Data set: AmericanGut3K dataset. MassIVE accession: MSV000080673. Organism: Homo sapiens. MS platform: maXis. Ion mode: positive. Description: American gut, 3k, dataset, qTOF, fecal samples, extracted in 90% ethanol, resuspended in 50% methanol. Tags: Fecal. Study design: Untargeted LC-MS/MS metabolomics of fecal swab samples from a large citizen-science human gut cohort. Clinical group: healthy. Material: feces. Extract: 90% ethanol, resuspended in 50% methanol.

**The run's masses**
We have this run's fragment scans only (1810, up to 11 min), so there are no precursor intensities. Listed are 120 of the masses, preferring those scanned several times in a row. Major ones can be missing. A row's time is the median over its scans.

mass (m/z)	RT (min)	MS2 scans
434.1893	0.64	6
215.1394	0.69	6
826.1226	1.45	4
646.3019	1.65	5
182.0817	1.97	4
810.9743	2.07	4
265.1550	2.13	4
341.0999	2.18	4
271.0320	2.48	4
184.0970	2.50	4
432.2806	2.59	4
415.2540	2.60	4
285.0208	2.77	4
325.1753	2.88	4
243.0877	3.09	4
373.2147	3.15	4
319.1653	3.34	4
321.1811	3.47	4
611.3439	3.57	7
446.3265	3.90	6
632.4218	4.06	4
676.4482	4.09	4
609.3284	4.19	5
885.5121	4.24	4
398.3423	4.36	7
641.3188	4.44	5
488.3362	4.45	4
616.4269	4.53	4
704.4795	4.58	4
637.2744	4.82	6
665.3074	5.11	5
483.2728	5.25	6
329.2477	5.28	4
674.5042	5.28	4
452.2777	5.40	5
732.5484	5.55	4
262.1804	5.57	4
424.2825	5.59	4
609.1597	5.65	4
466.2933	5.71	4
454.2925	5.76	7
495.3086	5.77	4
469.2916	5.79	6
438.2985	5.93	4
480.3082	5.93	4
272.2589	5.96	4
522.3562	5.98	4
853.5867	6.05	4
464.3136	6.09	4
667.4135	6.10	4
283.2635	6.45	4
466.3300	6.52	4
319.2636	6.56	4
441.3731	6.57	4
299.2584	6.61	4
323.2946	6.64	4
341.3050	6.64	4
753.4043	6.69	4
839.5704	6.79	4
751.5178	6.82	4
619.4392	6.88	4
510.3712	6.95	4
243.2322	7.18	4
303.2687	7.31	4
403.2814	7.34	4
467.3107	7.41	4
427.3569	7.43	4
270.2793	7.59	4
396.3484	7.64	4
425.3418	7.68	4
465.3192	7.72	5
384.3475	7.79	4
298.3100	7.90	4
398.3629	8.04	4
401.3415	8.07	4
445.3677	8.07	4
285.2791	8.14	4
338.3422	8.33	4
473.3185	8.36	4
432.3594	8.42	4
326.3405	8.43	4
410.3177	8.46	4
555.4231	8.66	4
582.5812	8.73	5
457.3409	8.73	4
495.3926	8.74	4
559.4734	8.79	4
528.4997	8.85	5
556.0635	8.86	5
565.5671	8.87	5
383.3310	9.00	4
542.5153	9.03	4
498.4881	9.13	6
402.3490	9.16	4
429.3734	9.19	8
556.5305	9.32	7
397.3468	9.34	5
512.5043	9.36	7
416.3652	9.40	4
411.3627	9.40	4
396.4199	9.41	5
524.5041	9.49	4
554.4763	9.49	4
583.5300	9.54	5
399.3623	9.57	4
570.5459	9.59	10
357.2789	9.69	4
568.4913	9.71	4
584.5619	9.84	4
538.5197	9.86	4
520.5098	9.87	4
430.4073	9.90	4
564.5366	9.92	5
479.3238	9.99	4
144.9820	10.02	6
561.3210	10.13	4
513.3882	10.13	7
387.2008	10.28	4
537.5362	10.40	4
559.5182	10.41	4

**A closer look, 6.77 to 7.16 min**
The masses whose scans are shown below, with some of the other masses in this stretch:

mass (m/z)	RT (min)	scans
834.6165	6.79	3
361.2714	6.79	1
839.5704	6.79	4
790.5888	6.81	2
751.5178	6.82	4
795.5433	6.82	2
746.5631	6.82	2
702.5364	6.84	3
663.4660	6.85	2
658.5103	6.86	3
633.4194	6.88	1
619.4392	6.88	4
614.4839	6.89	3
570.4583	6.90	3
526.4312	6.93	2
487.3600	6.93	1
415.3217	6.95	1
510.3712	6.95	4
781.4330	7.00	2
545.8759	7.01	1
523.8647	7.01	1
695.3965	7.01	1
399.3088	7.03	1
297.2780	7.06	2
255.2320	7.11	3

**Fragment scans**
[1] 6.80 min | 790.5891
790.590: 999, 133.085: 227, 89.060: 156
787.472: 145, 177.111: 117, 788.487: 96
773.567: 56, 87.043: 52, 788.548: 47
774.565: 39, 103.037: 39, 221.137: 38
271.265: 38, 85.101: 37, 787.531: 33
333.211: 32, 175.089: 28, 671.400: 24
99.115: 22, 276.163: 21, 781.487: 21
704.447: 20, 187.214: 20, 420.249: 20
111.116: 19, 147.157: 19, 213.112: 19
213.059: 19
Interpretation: Ion formula probably C39H84NO14+. This scan alone may not settle the call.

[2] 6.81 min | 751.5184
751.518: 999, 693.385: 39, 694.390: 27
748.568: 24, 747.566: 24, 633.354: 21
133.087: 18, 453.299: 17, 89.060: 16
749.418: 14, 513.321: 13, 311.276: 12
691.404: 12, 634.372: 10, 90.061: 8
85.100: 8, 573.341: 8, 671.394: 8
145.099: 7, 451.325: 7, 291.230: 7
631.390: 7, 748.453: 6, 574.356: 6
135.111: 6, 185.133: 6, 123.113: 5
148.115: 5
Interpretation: Ion formula probably C37H76NaO13+. This ion alone may not settle the call.

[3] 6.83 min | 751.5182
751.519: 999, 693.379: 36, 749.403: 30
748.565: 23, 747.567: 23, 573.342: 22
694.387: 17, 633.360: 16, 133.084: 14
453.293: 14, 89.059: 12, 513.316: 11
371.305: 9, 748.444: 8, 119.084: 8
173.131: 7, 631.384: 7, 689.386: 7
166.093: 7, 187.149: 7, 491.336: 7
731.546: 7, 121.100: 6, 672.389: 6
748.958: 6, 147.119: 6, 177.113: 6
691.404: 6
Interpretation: Ion formula probably C37H76NaO13+. This ion alone may not settle the call.

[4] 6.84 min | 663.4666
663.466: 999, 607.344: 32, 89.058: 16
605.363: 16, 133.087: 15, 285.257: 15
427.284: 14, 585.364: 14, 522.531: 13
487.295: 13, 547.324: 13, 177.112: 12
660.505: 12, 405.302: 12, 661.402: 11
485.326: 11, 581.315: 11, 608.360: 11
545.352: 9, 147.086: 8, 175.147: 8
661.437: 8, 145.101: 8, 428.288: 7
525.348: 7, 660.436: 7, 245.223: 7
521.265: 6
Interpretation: The ion is C33H68NaO11+. This ion alone may not settle the call.

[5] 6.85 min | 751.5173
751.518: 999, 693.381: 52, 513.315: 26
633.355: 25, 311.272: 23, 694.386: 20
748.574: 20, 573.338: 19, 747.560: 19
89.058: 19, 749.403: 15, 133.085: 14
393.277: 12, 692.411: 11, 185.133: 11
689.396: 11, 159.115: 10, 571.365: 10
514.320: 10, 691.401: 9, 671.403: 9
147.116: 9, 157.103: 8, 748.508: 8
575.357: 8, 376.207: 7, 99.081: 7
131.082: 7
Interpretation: Ion formula probably C37H76NaO13+. This ion alone may not settle the call.

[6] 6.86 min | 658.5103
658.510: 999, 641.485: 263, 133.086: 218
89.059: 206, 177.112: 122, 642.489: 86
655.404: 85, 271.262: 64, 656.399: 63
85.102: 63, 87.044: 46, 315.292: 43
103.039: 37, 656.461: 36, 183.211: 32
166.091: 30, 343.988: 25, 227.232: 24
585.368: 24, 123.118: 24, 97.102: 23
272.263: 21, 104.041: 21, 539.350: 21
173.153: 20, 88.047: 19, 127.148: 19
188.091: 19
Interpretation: [M+NH4]+ of C33H68O11; a weak lead is C13-Alcohol-10-ethoxylate, CCCCCCCCCCCCCOCCOCCOCCOCCOCCOCCOCCOCCOCCOCCO or something close to it. Estimated probability 0.51.
Possible structures for C33H68O11 [M+NH4]+ (probability):
C13-Alcohol-10-ethoxylate, CCCCCCCCCCCCCOCCOCCOCCOCCOCCOCCOCCOCCOCCOCCO 0.38
CC(C)CCCCCCCCCCOCCOCCOCCOCCOCCOCCOCCOCCOCCOCCO 0.03
none of these 0.59
Assigned peaks:
m/z 85.102 C6H13+
m/z 87.044 C4H7O2+
m/z 89.059 C4H9O2+
m/z 103.039 C4H7O3+
m/z 127.148 C9H19+
m/z 133.086 C6H13O3+
m/z 173.153 C10H21O2+
m/z 177.112 C8H17O4+
m/z 183.211 C13H27+
m/z 188.091 C8H14NO4+
m/z 271.262 C17H35O2+
m/z 315.292 C22H37N+•
m/z 641.485 C33H69O11+ loss of NH3
m/z 658.510 C33H72NO11+ precursor

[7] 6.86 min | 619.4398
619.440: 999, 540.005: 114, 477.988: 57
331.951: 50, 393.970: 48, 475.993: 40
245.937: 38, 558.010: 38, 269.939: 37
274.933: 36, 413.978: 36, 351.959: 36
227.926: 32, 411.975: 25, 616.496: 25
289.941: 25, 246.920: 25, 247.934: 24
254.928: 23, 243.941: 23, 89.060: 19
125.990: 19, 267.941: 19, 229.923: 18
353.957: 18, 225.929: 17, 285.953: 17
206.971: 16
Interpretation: The ion is C31H64NaO10+. This ion alone may not settle the call.

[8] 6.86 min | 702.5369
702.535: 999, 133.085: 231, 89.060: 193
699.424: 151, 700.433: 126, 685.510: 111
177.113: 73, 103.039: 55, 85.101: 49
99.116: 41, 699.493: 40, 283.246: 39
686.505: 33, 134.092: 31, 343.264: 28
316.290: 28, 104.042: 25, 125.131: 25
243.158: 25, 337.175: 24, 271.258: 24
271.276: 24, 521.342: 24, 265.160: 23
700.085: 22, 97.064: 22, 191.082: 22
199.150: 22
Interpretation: Ion formula probably C35H76NO12+. Estimated probability 0.60.
Possible structures for C35H72O12 [M+NH4]+ (probability):
CCCCCCCCCCCCCOCCOCCOCCOCCOCCOCCOCCOCCOCCOCCOCCO 0.19
CC(C)CCCCCCCCCCOCCOCCOCCOCCOCCOCCOCCOCCOCCOCCOCCO 0.05
none of these 0.76
Assigned peaks:
m/z 85.101 C6H13+
m/z 89.060 C4H9O2+
m/z 97.064 C6H9O+
m/z 99.116 C7H15+
m/z 103.039 C4H7O3+
m/z 133.085 C6H13O3+
m/z 177.113 C8H17O4+
m/z 243.158 C13H23O4+
m/z 343.264 C23H35O2+
m/z 685.510 C35H73O12+ loss of NH3
m/z 686.505 C34H72NO12+ loss of CH4
m/z 702.535 C35H76NO12+ precursor

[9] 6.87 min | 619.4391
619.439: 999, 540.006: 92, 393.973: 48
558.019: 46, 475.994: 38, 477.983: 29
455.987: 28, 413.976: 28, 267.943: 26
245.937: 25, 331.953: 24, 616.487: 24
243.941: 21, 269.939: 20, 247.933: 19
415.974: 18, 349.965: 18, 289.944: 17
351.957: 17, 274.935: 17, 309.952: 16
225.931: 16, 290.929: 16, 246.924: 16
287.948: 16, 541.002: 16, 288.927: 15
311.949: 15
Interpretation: The ion is C31H64NaO10+. This ion alone may not settle the call.

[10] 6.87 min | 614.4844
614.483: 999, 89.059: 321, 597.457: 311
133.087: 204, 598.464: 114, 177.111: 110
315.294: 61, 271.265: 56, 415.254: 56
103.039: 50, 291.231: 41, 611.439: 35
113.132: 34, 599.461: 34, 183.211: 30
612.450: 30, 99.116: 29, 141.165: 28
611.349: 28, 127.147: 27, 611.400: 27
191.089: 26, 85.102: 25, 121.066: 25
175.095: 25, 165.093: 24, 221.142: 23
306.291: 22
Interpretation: [M+NH4]+ of C31H64O10; a weak lead is CCCCCCCCCCCCCOCCOCCOCCOCCOCCOCCOCCOCCOCCO or something close to it. Estimated probability 0.51.
Possible structures for C31H64O10 [M+NH4]+ (probability):
CCCCCCCCCCCCCOCCOCCOCCOCCOCCOCCOCCOCCOCCO 0.37
CC(C)CCCCCCCCCCOCCOCCOCCOCCOCCOCCOCCOCCOCCO 0.06
CCCCCCCCCCC(C)COCCOCCOCCOCCOCCOCCOCCOCCOCCO 0.04
none of these 0.53
Assigned peaks:
m/z 89.059 C4H9O2+
m/z 99.116 C7H15+
m/z 103.039 C4H7O3+
m/z 113.132 C8H17+
m/z 127.147 C9H19+
m/z 177.111 C8H17O4+
m/z 183.211 C13H27+
m/z 291.231 C19H31O2+
m/z 415.254 C18H39O10+ loss of C13H29N
m/z 597.457 C31H65O10+ loss of NH3
m/z 614.483 C31H68NO10+ precursor

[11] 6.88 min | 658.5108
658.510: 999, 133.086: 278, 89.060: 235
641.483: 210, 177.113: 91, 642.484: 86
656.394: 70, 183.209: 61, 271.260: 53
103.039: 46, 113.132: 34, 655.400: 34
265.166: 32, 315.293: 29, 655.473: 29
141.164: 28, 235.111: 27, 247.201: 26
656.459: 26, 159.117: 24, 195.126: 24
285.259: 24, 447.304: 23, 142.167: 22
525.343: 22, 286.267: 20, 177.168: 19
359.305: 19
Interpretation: The ion is C33H72NO11+. Estimated probability 0.93.
Assigned peaks:
m/z 89.060 C4H9O2+
m/z 103.039 C4H7O3+
m/z 113.132 C8H17+
m/z 133.086 C6H13O3+
m/z 141.164 C10H21+
m/z 159.117 C12H15+
m/z 177.113 C11H15NO+•
m/z 183.209 C13H27+
m/z 235.111 C17H15O+
m/z 265.166 C15H23NO3+•
m/z 315.293 C22H37N+•
m/z 641.483 C33H69O11+ loss of NH3
m/z 658.510 C33H72NO11+ precursor

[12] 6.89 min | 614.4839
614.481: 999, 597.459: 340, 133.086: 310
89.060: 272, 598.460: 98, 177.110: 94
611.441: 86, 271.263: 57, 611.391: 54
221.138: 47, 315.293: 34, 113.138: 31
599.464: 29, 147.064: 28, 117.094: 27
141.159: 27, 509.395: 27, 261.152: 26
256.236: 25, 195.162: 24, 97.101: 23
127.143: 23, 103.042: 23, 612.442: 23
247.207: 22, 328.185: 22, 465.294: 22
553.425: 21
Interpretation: [M+NH4]+ of C31H64O10; a weak lead is CCCCCCCCCCCCCOCCOCCOCCOCCOCCOCCOCCOCCOCCO or something close to it. Estimated probability 0.51.
Possible structures for C31H64O10 [M+NH4]+ (probability):
CCCCCCCCCCCCCOCCOCCOCCOCCOCCOCCOCCOCCOCCO 0.37
CC(C)CCCCCCCCCCOCCOCCOCCOCCOCCOCCOCCOCCOCCO 0.06
CCCCCCCCCCC(C)COCCOCCOCCOCCOCCOCCOCCOCCOCCO 0.04
none of these 0.53
Assigned peaks:
m/z 89.060 C4H9O2+
m/z 97.101 C7H13+
m/z 133.086 C6H13O3+
m/z 147.064 C6H11O4+
m/z 221.138 C10H21O5+
m/z 271.263 C17H35O2+
m/z 597.459 C31H65O10+ loss of NH3
m/z 614.481 C31H68NO10+ precursor

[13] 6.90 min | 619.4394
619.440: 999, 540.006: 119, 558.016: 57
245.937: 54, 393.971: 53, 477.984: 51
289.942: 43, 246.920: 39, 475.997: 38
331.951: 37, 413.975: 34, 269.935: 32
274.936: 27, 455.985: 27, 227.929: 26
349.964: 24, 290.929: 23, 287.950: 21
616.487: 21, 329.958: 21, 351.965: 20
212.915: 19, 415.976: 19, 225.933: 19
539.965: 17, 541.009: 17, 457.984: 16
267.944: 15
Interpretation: Appears at about the same time as scan 10, and together they fit one molecule, C31H64O10, as [M+NH4]+ there and [M+Na]+ here. So this ion is probably C31H64NaO10+.

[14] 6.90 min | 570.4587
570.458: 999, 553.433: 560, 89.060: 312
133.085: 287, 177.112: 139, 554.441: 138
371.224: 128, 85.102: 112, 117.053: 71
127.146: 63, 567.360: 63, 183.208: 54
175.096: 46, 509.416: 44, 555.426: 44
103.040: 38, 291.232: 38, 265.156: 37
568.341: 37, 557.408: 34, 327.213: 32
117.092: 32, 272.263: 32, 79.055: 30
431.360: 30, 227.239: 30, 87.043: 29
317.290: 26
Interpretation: Likely formula C29H60O9 ([M+NH4]+, ion C29H64NO9+). This scan alone may not settle the call. Estimated probability 0.89.
Assigned peaks:
m/z 79.055 C6H7+
m/z 87.043 C4H7O2+
m/z 89.060 C4H9O2+
m/z 133.085 C6H13O3+
m/z 175.096 C8H15O4+
m/z 177.112 C8H17O4+
m/z 291.232 C19H31O2+
m/z 553.433 C29H61O9+ loss of NH3
m/z 570.458 C29H64NO9+ precursor

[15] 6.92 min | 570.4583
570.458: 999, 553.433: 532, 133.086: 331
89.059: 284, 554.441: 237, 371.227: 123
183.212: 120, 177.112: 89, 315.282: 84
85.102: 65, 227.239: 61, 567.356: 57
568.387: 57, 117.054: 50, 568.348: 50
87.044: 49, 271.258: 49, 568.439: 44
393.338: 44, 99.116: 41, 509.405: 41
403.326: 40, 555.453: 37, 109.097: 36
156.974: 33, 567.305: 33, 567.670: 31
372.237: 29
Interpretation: Likely formula C29H60O9 ([M+NH4]+, ion C29H64NO9+). Estimated probability 0.92.
Possible structures for C29H60O9 [M+NH4]+ (probability):
CCCCCCCCCCCCCOCCOCCOCCOCCOCCOCCOCCOCCO 0.33
CC(C)CCCCCCCCCCOCCOCCOCCOCCOCCOCCOCCOCCO 0.07
none of these 0.60
Assigned peaks:
m/z 87.044 C4H7O2+
m/z 89.059 C4H9O2+
m/z 99.116 C7H15+
m/z 117.054 C5H9O3+
m/z 133.086 C6H13O3+
m/z 177.112 C8H17O4+
m/z 371.227 C16H35O9+ loss of C13H29N
m/z 509.405 C27H57O8+ loss of C2H7NO
m/z 553.433 C29H61O9+ loss of NH3
m/z 570.458 C29H64NO9+ precursor

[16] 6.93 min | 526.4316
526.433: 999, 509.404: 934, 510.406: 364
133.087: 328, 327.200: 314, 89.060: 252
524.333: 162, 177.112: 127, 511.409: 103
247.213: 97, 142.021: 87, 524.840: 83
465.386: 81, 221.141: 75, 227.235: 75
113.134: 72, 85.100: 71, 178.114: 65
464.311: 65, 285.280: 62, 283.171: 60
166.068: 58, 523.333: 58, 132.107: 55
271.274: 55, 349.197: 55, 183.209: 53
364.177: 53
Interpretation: Likely formula C27H56O8 ([M+NH4]+, ion C27H60NO8+). Estimated probability 0.87.
Possible structures for C27H56O8 [M+NH4]+ (probability):
CCCCCCCCCCCCCOCCOCCOCCOCCOCCOCCOCCO 0.22
CC(C)CCCCCCCCCCOCCOCCOCCOCCOCCOCCOCCO 0.16
none of these 0.62
Assigned peaks:
m/z 227.235 C15H31O+
m/z 285.280 C18H37O2+
m/z 327.200 C14H31O8+ loss of C13H29N
m/z 509.404 C27H57O8+ loss of NH3
m/z 526.433 C27H60NO8+ precursor

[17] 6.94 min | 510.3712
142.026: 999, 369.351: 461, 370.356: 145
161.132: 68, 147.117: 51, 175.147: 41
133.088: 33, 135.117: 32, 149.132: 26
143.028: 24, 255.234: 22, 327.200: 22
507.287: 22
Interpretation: [M+H]+ of C29H52NO4P; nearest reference CC(C)CCCC(C)C1CCC2C3CC=C4CC(OP(=O)(O)OCCN)CCC4(C)C3CCC12C, or a close isomer.
Assigned peaks:
m/z 135.117 C10H15+
m/z 142.026 C2H9NO4P+
m/z 147.117 C11H15+
m/z 149.132 C11H17+
m/z 161.132 C12H17+
m/z 175.147 C13H19+
m/z 369.351 C27H45+ loss of C2H8NO4P

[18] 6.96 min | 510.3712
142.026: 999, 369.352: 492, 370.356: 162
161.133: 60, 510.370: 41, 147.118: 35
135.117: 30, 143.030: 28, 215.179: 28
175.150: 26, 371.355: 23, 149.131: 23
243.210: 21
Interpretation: C29H52NO4P, [M+H]+: CC(CCCC(C)C)C1CCC2C3CC=C4CC(OP(=O)(O)OCCN)CCC4(C)C3CCC12C or an isomer (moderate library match).
Assigned peaks:
m/z 135.117 C10H15+
m/z 142.026 C2H9NO4P+
m/z 149.131 C11H17+
m/z 215.179 C16H23+
m/z 243.210 C18H27+
m/z 369.352 C27H45+ loss of C2H8NO4P
m/z 510.370 C29H53NO4P+ precursor

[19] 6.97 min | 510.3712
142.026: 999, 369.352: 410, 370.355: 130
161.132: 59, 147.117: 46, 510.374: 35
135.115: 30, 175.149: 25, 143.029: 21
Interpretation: C29H52NO4P, [M+H]+: CC(C)CCCC(C)C1CCC2C3CC=C4CC(OP(=O)(O)OCCN)CCC4(C)C3CCC12C or an isomer (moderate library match).
Assigned peaks:
m/z 142.026 C2H9NO4P+
m/z 147.117 C11H15+
m/z 161.132 C12H17+
m/z 175.149 C13H19+
m/z 369.352 C27H45+ loss of C2H8NO4P
m/z 510.374 C29H53NO4P+ precursor

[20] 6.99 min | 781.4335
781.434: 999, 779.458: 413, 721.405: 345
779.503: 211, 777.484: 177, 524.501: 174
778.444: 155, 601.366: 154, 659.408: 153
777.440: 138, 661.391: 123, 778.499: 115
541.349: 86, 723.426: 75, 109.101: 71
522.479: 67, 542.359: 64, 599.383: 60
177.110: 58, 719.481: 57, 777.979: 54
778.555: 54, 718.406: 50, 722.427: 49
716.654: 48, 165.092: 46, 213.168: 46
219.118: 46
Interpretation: Ion formula probably C39H66NaO14+. This scan alone may not settle the call.

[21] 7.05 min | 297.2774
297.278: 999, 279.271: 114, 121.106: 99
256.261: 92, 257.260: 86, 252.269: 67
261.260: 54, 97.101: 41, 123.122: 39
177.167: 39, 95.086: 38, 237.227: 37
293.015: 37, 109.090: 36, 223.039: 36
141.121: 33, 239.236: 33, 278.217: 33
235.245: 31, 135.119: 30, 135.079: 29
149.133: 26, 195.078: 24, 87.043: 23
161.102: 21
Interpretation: The ion is C19H37O2+. This scan alone may not settle the call.

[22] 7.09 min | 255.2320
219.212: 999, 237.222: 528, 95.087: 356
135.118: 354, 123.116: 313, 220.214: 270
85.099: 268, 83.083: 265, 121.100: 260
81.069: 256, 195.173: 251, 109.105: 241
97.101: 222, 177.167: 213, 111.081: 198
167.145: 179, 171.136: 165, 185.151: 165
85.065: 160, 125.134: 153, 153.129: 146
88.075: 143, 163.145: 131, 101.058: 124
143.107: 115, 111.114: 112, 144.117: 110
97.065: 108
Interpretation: The ion is C16H31O2+.

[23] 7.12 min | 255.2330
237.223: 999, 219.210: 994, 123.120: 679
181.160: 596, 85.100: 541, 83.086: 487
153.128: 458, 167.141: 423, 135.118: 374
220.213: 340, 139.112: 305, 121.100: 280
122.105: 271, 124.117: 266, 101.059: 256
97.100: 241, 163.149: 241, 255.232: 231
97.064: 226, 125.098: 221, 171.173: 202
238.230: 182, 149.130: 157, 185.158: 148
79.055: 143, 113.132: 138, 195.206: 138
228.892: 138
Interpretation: The ion is C16H31O2+.

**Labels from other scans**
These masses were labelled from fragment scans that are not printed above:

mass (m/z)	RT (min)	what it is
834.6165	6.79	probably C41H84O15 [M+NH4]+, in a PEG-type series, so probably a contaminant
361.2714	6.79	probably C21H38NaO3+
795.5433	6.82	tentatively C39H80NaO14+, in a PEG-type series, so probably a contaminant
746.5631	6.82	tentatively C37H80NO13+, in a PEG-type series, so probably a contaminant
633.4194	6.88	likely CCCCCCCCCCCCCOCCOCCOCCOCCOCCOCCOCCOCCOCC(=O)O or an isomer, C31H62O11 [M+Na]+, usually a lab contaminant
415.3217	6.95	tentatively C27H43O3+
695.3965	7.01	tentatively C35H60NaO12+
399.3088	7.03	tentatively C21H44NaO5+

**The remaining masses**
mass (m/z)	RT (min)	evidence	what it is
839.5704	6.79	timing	probably [M+Na]+ of the molecule that gives 834.6165 (C41H84O15), in a PEG-type series, so probably a contaminant
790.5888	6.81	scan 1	tentatively C39H84NO14+, in a PEG-type series, so probably a contaminant
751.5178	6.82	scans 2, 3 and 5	tentatively C37H76NaO13+, in a PEG-type series, so probably a contaminant
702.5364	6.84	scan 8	tentatively C35H76NO12+, in a PEG-type series, so probably a contaminant
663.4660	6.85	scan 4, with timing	probably [M+Na]+ of the molecule that gives 658.5103 (tentatively C13-Alcohol-10-ethoxylate or an isomer), usually a lab contaminant
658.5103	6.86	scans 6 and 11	tentatively C13-Alcohol-10-ethoxylate or an isomer, C33H68O11 [M+NH4]+, usually a lab contaminant
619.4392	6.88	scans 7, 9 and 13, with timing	probably [M+Na]+ of the molecule that gives 614.4839 (tentatively CCCCCCCCCCCCCOCCOCCOCCOCCOCCOCCOCCOCCOCCO or an isomer), usually a lab contaminant
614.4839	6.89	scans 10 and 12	tentatively CCCCCCCCCCCCCOCCOCCOCCOCCOCCOCCOCCOCCOCCO or an isomer, C31H64O10 [M+NH4]+, usually a lab contaminant
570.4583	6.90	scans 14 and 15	probably C29H60O9 [M+NH4]+, in a PEG-type series, so probably a contaminant
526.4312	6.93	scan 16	probably C27H56O8 [M+NH4]+, in a PEG-type series, so probably a contaminant
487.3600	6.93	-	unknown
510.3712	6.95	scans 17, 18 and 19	tentatively CC(C)CCCC(C)C1CCC2C3CC=C4CC(OP(=O)(O)OCCN)CCC4(C)C3CCC12C or an isomer, C29H52NO4P [M+H]+
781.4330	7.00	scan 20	tentatively C39H66NaO14+
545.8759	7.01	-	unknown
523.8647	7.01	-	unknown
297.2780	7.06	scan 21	probably C19H37O2+
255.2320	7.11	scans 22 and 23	probably C16H31O2+

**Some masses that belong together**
- At 6.79 min, 2 masses probably come from one molecule, C41H84O15, in a PEG-type series, so probably a contaminant: 834.6165 [M+NH4]+ and 839.5704 [M+Na]+.
- At 6.86 min, 2 masses probably come from one molecule, tentatively C13-Alcohol-10-ethoxylate or an isomer (C33H68O11), usually a lab contaminant: 658.5103 [M+NH4]+ and 663.4660 [M+Na]+.
- At 6.89 min, 2 masses probably come from one molecule, tentatively CCCCCCCCCCCCCOCCOCCOCCOCCOCCOCCOCCOCCOCCO or an isomer (C31H64O10), usually a lab contaminant: 614.4839 [M+NH4]+ and 619.4392 [M+Na]+.